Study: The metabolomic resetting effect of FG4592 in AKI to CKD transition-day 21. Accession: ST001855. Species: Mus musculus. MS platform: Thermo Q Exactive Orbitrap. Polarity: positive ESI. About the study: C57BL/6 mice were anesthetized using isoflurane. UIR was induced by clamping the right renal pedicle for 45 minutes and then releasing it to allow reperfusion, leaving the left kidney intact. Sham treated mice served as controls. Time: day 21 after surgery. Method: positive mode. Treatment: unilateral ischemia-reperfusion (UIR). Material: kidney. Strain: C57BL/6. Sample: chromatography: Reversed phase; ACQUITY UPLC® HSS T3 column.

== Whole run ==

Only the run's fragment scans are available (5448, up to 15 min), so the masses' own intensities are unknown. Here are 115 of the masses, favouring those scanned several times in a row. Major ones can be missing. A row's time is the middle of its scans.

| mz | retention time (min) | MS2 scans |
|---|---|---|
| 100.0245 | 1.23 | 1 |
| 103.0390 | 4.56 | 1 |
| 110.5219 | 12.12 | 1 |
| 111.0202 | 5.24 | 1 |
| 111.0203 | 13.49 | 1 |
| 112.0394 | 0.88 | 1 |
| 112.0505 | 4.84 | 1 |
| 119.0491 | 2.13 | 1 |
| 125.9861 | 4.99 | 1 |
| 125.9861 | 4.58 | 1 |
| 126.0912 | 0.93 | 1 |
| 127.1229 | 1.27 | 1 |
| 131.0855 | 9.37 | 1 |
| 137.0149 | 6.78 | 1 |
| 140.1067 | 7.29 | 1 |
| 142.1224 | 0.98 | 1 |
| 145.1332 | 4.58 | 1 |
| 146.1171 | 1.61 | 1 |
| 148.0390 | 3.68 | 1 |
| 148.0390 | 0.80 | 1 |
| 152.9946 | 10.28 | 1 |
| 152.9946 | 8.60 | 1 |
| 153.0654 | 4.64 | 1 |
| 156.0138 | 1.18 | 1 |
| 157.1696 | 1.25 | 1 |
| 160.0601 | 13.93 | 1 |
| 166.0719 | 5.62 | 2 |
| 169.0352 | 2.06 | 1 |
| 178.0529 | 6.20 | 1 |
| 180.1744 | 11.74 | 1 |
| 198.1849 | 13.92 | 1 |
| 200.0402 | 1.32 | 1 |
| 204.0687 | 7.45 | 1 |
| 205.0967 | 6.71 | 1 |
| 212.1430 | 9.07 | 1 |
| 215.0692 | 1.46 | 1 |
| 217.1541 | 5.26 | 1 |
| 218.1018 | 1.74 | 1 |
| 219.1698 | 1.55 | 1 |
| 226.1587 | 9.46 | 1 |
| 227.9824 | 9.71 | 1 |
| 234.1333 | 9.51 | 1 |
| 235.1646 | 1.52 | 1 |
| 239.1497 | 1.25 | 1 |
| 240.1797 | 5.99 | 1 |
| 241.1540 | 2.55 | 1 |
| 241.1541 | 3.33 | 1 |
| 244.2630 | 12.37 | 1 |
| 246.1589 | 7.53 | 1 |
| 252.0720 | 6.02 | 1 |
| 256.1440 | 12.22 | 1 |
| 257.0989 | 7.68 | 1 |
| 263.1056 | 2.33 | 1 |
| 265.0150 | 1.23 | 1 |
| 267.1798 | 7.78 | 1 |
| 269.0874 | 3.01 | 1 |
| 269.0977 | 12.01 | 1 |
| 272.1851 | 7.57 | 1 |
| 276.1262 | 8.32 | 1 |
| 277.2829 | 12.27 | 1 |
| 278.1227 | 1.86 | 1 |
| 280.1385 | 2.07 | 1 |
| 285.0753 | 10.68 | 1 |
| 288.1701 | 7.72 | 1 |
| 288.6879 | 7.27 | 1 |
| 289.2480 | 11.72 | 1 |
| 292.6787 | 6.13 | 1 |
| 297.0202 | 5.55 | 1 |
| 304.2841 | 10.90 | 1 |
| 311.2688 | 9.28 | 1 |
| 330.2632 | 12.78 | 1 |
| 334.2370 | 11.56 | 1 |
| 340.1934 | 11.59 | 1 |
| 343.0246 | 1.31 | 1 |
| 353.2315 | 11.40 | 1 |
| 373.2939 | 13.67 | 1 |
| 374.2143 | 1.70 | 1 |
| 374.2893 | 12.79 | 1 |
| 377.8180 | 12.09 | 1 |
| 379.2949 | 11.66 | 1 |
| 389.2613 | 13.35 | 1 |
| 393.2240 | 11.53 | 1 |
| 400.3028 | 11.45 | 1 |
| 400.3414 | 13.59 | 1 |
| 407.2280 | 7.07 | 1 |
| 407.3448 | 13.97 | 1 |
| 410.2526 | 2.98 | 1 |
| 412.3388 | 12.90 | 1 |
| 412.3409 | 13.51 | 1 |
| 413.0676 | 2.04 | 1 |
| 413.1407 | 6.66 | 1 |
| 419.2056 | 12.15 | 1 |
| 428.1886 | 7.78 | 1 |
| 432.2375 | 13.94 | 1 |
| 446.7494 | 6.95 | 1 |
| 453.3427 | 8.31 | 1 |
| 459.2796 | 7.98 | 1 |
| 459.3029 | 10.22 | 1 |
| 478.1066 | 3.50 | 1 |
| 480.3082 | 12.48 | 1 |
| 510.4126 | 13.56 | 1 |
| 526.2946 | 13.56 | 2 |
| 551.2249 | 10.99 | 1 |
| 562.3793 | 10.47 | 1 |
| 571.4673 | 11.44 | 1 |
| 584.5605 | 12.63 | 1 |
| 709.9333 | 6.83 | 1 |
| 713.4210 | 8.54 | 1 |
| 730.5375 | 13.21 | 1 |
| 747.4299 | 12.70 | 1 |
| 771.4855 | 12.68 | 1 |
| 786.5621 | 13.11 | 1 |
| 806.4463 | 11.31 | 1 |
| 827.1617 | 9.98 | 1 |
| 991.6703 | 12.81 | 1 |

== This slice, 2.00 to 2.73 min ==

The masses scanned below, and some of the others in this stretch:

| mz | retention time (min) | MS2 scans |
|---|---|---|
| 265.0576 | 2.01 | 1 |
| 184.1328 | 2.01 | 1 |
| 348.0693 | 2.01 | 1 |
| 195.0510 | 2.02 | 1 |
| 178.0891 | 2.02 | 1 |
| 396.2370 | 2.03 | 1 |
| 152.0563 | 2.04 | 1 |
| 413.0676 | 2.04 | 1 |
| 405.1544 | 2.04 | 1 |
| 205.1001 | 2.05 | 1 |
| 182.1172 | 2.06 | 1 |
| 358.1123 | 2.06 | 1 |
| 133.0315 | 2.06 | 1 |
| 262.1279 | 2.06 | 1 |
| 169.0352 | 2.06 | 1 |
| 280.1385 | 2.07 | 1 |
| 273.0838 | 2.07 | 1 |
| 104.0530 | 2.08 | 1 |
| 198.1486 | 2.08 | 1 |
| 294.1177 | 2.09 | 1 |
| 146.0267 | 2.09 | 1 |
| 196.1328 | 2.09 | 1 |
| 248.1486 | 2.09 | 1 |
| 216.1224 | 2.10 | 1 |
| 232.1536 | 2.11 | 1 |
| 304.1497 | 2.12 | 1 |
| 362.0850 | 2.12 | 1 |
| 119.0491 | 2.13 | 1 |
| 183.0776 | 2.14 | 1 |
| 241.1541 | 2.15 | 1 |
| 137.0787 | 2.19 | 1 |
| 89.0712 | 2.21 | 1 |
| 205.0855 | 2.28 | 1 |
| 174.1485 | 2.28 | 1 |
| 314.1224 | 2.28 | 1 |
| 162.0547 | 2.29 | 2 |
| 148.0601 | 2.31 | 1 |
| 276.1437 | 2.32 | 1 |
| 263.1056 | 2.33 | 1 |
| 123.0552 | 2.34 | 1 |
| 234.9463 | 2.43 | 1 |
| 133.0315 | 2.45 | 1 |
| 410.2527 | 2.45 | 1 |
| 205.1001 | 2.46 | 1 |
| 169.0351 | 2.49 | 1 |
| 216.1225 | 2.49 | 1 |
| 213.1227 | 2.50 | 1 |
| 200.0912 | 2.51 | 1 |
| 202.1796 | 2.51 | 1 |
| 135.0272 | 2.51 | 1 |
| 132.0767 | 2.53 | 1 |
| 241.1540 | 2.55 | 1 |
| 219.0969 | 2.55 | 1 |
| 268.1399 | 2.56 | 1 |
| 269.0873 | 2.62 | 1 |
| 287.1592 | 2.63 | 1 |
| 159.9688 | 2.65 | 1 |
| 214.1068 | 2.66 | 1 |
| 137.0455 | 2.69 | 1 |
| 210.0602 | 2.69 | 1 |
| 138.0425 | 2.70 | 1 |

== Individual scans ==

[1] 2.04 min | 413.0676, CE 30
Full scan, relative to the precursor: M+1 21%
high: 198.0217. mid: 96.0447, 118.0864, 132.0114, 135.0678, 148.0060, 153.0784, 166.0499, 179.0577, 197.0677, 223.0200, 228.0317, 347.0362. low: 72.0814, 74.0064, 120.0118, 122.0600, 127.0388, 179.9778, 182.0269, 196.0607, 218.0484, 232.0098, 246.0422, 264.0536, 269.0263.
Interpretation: Low-mass fragments fit 118.0864 C5H12NO2+, 96.0447 C5H6NO+, 72.0814 C4H10N+. Ranked ion formulas (unconfirmed): C16H18ClN4O5S+, score 0.09.

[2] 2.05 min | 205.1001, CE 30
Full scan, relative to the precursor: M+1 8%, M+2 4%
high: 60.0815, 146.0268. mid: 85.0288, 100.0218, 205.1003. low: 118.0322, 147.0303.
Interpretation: Tentative composition C8H17N2O2S+.
Assigned peaks: 60.0815: C3H10N+ | 85.0288: C4H5O2+ | 100.0218: C4H6NS+ | 118.0322: C4H8NOS+ | 146.0268: C5H8NO2S+ | 205.1003: C8H17N2O2S+ precursor
Structure candidates for C8H17N2O2S [M]+, most likely first: C[N+](C)(C)CC1NC(C(=O)O)CS1 (in silico), p=0.17 | something else, p=0.83

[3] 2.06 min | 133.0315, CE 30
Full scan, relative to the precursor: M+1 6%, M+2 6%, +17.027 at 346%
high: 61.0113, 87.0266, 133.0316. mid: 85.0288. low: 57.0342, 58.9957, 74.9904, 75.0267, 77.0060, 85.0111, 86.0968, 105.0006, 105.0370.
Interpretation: Ion formula C5H9O2S+; adduct and structure open. Likely class: Lactones.
Assigned peaks: 57.0342: C3H5O+ | 58.9957: C2H3S+ | 61.0113: C2H5S+ | 75.0267: C3H7S+ | 85.0111: C4H5S+ | 85.0288: C4H5O2+ | 87.0266: C4H7S+ | 105.0006: C3H5O2S+ | 105.0370: C4H9OS+ | 133.0316: C5H9O2S+ precursor

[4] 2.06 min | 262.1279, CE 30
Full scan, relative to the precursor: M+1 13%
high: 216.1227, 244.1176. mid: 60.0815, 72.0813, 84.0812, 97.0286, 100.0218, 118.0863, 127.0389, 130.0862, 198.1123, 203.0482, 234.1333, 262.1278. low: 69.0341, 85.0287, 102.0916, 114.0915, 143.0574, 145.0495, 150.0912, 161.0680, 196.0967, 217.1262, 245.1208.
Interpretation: Ion formula C11H20NO6+; adduct and structure open. Likely class: Carboxylic acids and derivatives.
Assigned peaks: 60.0815: C3H10N+ | 69.0341: C4H5O+ | 72.0813: C4H10N+ | 84.0812: C5H10N+ | 85.0287: C4H5O2+ | 97.0286: C5H5O2+ | 102.0916: C5H12NO+ | 118.0863: C5H12NO2+ | 127.0389: C6H7O3+ | 130.0862: C6H12NO2+ | 150.0912: C9H12NO+ | 196.0967: C10H14NO3+ | 198.1123: C10H16NO3+ | 216.1227: C10H18NO4+ | 234.1333: C10H20NO5+ | 244.1176: C11H18NO5+ | 262.1278: C11H20NO6+ precursor

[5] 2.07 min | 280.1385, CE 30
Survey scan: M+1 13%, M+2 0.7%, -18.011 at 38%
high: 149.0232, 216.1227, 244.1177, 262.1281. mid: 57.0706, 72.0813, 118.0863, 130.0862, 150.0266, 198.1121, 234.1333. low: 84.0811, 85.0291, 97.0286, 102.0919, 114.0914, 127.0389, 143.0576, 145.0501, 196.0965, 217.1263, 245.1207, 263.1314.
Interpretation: Likely formula C11H21NO7 ([M+H]+, ion C11H22NO7+).
Assigned peaks: 57.0706: C4H9+ | 72.0813: C4H10N+ | 84.0811: C5H10N+ | 97.0286: C5H5O2+ | 118.0863: C5H12NO2+ | 127.0389: C6H7O3+ | 130.0862: C6H12NO2+ | 149.0232: C8H5O3+ | 196.0965: C10H14NO3+ | 198.1121: C10H16NO3+ | 216.1227: C10H18NO4+ | 234.1333: C10H20NO5+ | 244.1177: C11H18NO5+ | 262.1281: C11H20NO6+

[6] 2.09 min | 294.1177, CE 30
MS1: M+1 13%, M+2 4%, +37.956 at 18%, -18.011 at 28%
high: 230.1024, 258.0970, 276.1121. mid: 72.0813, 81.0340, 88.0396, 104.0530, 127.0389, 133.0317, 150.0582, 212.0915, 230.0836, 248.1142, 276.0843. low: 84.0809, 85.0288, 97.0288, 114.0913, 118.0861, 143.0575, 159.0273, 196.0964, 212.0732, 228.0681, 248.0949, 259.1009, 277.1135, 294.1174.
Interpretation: Likely formula C11H19NO8 ([M+H]+, ion C11H20NO8+). Likely class: Carboxylic acids and derivatives.
Assigned peaks: 72.0813: C4H10N+ | 81.0340: C5H5O+ | 84.0809: C5H10N+ | 85.0288: C4H5O2+ | 88.0396: C3H6NO2+ | 97.0288: C5H5O2+ | 114.0913: C6H12NO+ | 118.0861: C5H12NO2+ | 127.0389: C6H7O3+ | 196.0964: C10H14NO3+ | 212.0915: C10H14NO4+ | 230.1024: C10H16NO5+ | 248.1142: C10H18NO6+ | 258.0970: C11H16NO6+ | 276.0843: C11H16O8+• | 294.1174: C11H20NO8+ precursor
Structure candidates for C11H19NO8 [M+H]+, most likely first: CC(C)C(NC(=O)C1OC(O)C(O)C(O)C1O)C(=O)O (in silico), p=0.13 | something else, p=0.87

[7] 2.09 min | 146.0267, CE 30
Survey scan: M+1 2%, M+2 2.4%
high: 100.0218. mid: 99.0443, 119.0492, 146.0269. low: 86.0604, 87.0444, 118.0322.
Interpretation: Ion formula C5H8NO2S+; adduct and structure open.
Assigned peaks: 86.0604: C4H8NO+ | 87.0444: C4H7O2+ | 99.0443: C5H7O2+ | 100.0218: C4H6NS+ | 146.0269: C5H8NO2S+ precursor

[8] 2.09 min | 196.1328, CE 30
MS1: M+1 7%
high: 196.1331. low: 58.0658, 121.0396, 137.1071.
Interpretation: Tentative composition C11H18NO2+.

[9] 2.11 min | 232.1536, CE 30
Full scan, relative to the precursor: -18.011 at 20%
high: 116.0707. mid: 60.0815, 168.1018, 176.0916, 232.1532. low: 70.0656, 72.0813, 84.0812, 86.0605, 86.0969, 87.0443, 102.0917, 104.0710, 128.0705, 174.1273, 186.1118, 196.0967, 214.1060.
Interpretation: Ion formula C11H22NO4+; adduct and structure open.
Assigned peaks: 60.0815: C3H10N+ | 72.0813: C4H10N+ | 86.0605: C4H8NO+ | 86.0969: C5H12N+ | 87.0443: C4H7O2+ | 116.0707: C5H10NO2+ | 128.0705: C6H10NO2+ | 168.1018: C9H14NO2+ | 176.0916: C7H14NO4+ | 186.1118: C9H16NO3+ | 232.1532: C11H22NO4+ precursor

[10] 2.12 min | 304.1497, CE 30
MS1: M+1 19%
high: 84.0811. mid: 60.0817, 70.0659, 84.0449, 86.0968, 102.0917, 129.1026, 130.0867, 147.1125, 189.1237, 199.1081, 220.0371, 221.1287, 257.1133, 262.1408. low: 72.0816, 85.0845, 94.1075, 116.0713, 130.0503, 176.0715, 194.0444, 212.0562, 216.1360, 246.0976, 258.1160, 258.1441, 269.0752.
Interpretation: Likely formula C12H21N3O6 ([M+H]+, ion C12H22N3O6+).
Assigned peaks: 60.0817: C3H10N+ | 70.0659: C4H8N+ | 72.0816: C4H10N+ | 84.0449: C4H6NO+ | 84.0811: C5H10N+ | 86.0968: C5H12N+ | 102.0917: C5H12NO+ | 116.0713: C5H10NO2+ | 129.1026: C6H13N2O+ | 130.0503: C5H8NO3+ | 130.0867: C6H12NO2+ | 147.1125: C6H15N2O2+ | 176.0715: C10H10NO2+ | 189.1237: C8H17N2O3+ | 194.0444: C9H8NO4+ | 199.1081: C9H15N2O3+ | 212.0562: C9H10NO5+ | 246.0976: C10H16NO6+ | 257.1133: C11H17N2O5+ | 262.1408: C10H20N3O5+

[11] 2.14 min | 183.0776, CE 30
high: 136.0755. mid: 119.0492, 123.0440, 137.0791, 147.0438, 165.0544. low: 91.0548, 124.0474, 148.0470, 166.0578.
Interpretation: Low-mass fragments fit 136.0755 C8H10NO+, 123.0440 C7H7O2+. The spectrum may be mixed.

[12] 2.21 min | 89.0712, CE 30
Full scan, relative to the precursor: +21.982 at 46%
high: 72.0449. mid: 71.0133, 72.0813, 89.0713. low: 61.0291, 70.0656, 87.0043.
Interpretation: Likely formula C3H8N2O ([M+H]+, ion C3H9N2O+).
Assigned peaks: 72.0449: C3H6NO+ | 89.0713: C3H9N2O+ precursor
Structure candidates for C3H8N2O [M+H]+, most likely first: beta-alaninamide, NCCC(N)=O, p=0.29 | 1,1-Dimethylurea, CN(C)C(N)=O, p=0.08 | something else, p=0.63

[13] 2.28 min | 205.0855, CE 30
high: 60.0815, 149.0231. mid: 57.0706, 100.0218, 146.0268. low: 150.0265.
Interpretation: Ion formula C12H13O3+; adduct and structure open.
Assigned peaks: 57.0706: C4H9+ | 149.0231: C8H5O3+
Structure candidates for C12H14O4 [M+H-H2O]+, most likely first: Monobutyl phthalate, CCCCOC(=O)c1ccccc1C(=O)O, p=0.17 | something else, p=0.83

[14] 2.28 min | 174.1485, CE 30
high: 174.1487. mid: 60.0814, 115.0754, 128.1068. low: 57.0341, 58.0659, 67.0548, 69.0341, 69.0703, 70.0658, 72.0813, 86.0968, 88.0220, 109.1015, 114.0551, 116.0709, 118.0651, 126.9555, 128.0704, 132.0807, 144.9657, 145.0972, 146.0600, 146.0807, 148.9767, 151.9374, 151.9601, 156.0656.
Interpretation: Ion formula C9H20NO2+; adduct and structure open.
Assigned peaks: 57.0341: C3H5O+ | 58.0659: C3H8N+ | 60.0814: C3H10N+ | 67.0548: C5H7+ | 69.0341: C4H5O+ | 69.0703: C5H9+ | 70.0658: C4H8N+ | 72.0813: C4H10N+ | 86.0968: C5H12N+ | 109.1015: C8H13+ | 115.0754: C6H11O2+ | 116.0709: C5H10NO2+ | 128.1068: C7H14NO+ | 174.1487: C9H20NO2+ precursor
Structure candidates for C9H20NO2 [M]+, most likely first: [(2R)-2-hydroxy-4-oxohexyl]-trimethylazanium, CCC(=O)CC(O)C[N+](C)(C)C, p=0.38 | Muscarine, CC1OC(C[N+](C)(C)C)CC1O, p=0.07 | something else, p=0.55

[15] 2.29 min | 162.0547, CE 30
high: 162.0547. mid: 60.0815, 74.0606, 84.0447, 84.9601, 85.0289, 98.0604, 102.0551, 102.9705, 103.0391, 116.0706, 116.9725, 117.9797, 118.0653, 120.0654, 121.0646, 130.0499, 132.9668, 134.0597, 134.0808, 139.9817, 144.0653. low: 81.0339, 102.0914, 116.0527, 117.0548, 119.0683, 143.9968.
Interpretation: Tentative composition C9H8NO2+. The spectrum may be mixed.

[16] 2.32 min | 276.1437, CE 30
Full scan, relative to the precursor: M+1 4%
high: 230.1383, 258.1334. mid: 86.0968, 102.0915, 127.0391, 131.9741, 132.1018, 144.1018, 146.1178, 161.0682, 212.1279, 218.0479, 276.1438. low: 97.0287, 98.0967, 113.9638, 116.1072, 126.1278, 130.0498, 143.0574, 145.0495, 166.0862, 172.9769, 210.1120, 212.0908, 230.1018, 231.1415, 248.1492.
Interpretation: Ion formula C12H22NO6+; adduct and structure open.
Assigned peaks: 86.0968: C5H12N+ | 97.0287: C5H5O2+ | 98.0967: C6H12N+ | 102.0915: C5H12NO+ | 116.1072: C6H14NO+ | 126.1278: C8H16N+ | 127.0391: C6H7O3+ | 130.0498: C5H8NO3+ | 132.1018: C6H14NO2+ | 144.1018: C7H14NO2+ | 145.0495: C6H9O4+ | 146.1178: C7H16NO2+ | 166.0862: C9H12NO2+ | 210.1120: C11H16NO3+ | 212.1279: C11H18NO3+ | 230.1018: C10H16NO5+ | 230.1383: C11H20NO4+ | 248.1492: C11H22NO5+ | 258.1334: C12H20NO5+ | 276.1438: C12H22NO6+ precursor

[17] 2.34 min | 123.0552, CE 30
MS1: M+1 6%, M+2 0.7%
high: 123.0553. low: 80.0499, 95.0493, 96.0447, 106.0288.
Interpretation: Best structure, with high confidence: Nicotinamide, NC(=O)c1cccnc1 (C6H6N2O, [M+H]+). Likely class: Pyridines and derivatives.
Assigned peaks: 80.0499: C5H6N+ | 96.0447: C5H6NO+ | 106.0288: C6H4NO+ | 123.0553: C6H7N2O+ precursor
Structure candidates for C6H6N2O [M+H]+, most likely first: Nicotinamide, NC(=O)c1cccnc1, p=0.91 | something else, p=0.09

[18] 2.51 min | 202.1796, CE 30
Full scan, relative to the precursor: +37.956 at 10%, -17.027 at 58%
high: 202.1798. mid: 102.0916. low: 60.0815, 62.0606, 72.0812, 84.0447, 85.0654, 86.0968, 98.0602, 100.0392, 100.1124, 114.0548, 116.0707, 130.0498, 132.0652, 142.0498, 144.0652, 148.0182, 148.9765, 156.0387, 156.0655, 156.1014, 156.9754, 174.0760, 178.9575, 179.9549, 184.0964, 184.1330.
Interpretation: Ion formula C11H24NO2+; adduct and structure open.
Assigned peaks: 60.0815: C3H10N+ | 62.0606: C2H8NO+ | 72.0812: C4H10N+ | 84.0447: C4H6NO+ | 85.0654: C5H9O+ | 86.0968: C5H12N+ | 98.0602: C5H8NO+ | 100.1124: C6H14N+ | 102.0916: C5H12NO+ | 116.0707: C5H10NO2+ | 202.1798: C11H24NO2+ precursor

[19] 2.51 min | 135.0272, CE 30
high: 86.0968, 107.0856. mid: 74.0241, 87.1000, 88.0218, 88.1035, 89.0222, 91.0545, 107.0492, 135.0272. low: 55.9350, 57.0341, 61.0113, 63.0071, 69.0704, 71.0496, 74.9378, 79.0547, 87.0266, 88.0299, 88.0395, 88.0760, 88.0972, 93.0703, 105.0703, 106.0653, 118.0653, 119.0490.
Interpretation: Not annotated. The spectrum may be mixed.

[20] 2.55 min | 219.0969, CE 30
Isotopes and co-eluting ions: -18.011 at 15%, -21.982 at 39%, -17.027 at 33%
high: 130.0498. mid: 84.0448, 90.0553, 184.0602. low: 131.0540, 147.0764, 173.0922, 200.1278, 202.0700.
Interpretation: Likely formula C8H14N2O5 ([M+H]+, ion C8H15N2O5+).
Assigned peaks: 84.0448: C4H6NO+ | 90.0553: C3H8NO2+ | 130.0498: C5H8NO3+ | 147.0764: C5H11N2O3+ | 173.0922: C7H13N2O3+ | 184.0602: C8H10NO4+
Structure candidates for C8H14N2O5 [M+H]+, most likely first: N-lactoylglutamine, CC(O)C(=O)NC(CCC(N)=O)C(=O)O, p=0.49 | something else, p=0.51

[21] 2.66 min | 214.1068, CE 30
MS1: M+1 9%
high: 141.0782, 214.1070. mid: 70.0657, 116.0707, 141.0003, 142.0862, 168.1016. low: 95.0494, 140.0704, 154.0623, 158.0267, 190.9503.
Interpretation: Likely formula C10H15NO4 ([M+H]+, ion C10H16NO4+).
Assigned peaks: 70.0657: C4H8N+ | 116.0707: C5H10NO2+ | 140.0704: C7H10NO2+ | 142.0862: C7H12NO2+ | 168.1016: C9H14NO2+ | 214.1070: C10H16NO4+ precursor

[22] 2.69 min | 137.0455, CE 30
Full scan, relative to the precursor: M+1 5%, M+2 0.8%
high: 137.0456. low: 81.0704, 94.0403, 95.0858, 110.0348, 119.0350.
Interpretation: Ion formula C5H5N4O+; adduct and structure open.
Assigned peaks: 94.0403: C4H4N3+ | 110.0348: C4H4N3O+ | 119.0350: C5H3N4+ | 137.0456: C5H5N4O+ precursor

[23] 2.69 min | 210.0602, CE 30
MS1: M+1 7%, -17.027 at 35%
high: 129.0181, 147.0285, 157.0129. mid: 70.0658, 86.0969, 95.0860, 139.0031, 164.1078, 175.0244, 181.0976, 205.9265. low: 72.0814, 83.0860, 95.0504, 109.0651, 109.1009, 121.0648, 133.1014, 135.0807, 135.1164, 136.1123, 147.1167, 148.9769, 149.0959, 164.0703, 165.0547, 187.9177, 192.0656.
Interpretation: Ion formula C6H12NO7+; adduct and structure open.
Assigned peaks: 129.0181: C5H5O4+ | 147.0285: C5H7O5+ | 157.0129: C6H5O5+ | 175.0244: C6H7O6+

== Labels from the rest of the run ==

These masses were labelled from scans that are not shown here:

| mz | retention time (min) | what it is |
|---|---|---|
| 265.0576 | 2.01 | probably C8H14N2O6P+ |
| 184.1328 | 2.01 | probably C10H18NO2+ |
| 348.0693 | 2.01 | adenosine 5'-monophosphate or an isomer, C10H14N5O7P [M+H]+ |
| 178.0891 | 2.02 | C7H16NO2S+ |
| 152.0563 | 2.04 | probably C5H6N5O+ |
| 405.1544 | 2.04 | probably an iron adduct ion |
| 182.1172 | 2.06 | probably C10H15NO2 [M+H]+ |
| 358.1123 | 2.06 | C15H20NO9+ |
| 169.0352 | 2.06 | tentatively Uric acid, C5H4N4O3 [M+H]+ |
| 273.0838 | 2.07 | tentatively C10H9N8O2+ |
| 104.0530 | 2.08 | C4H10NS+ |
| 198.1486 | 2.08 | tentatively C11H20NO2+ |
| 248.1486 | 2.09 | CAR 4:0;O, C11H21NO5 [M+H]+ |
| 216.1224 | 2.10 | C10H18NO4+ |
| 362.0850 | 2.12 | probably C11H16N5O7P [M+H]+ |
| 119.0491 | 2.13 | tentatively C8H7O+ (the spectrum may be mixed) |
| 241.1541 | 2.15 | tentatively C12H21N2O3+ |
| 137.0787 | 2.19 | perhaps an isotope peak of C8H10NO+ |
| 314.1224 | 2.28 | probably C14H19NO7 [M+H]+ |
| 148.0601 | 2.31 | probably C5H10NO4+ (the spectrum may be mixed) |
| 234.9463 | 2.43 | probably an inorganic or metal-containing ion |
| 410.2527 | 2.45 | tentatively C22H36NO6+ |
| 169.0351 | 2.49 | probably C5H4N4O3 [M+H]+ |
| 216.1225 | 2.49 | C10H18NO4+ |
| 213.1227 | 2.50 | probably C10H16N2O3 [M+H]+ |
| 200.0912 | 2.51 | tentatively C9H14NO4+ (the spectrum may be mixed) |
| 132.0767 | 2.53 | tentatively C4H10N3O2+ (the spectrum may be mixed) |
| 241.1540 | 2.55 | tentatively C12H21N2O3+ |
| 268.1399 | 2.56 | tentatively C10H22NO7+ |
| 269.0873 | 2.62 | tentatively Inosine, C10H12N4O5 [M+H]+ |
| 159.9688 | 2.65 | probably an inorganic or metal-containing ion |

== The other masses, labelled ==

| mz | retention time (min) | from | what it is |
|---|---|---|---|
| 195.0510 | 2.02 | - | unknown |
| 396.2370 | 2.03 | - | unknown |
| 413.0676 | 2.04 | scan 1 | unknown |
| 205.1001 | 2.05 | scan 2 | tentatively C8H17N2O2S+ |
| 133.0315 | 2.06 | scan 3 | C5H9O2S+ |
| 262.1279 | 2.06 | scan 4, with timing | probably [M+H-H2O]+ of the molecule that gives 280.1385 (C11H21NO7) |
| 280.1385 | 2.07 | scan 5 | probably C11H21NO7 [M+H]+ |
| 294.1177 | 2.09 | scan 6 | probably C11H19NO8 [M+H]+ |
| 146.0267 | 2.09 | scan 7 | C5H8NO2S+ |
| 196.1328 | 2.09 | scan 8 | tentatively C11H18NO2+ |
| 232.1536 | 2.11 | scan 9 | C11H22NO4+ |
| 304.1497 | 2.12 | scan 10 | probably C12H21N3O6 [M+H]+ |
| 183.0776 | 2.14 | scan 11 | unknown |
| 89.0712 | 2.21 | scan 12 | probably C3H8N2O [M+H]+ |
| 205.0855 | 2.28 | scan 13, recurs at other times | C12H13O3+ (perhaps background, or a peak's tail) |
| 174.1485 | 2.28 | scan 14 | C9H20NO2+ |
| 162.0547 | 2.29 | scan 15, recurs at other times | tentatively C9H8NO2+ (the spectrum may be mixed) (perhaps background, or a peak's tail) |
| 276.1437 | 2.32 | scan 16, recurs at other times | C12H22NO6+ (perhaps background, or a peak's tail) |
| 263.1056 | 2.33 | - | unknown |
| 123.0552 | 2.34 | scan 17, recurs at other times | Nicotinamide, C6H6N2O [M+H]+ (perhaps background, or a peak's tail) |
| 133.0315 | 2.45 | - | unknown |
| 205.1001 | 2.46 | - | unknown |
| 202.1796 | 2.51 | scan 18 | C11H24NO2+ |
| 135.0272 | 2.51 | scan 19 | unknown |
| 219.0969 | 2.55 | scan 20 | probably C8H14N2O5 [M+H]+ |
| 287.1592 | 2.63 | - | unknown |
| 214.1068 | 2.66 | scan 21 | probably C10H15NO4 [M+H]+ |
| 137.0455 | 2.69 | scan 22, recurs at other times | C5H5N4O+ (perhaps background, or a peak's tail) |
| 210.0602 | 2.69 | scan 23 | C6H12NO7+ |
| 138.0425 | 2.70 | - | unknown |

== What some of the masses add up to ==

- At 2.07 min, 2 masses probably come from one molecule, C11H21NO7: 280.1385 [M+H]+ and 262.1279 [M+H-H2O]+.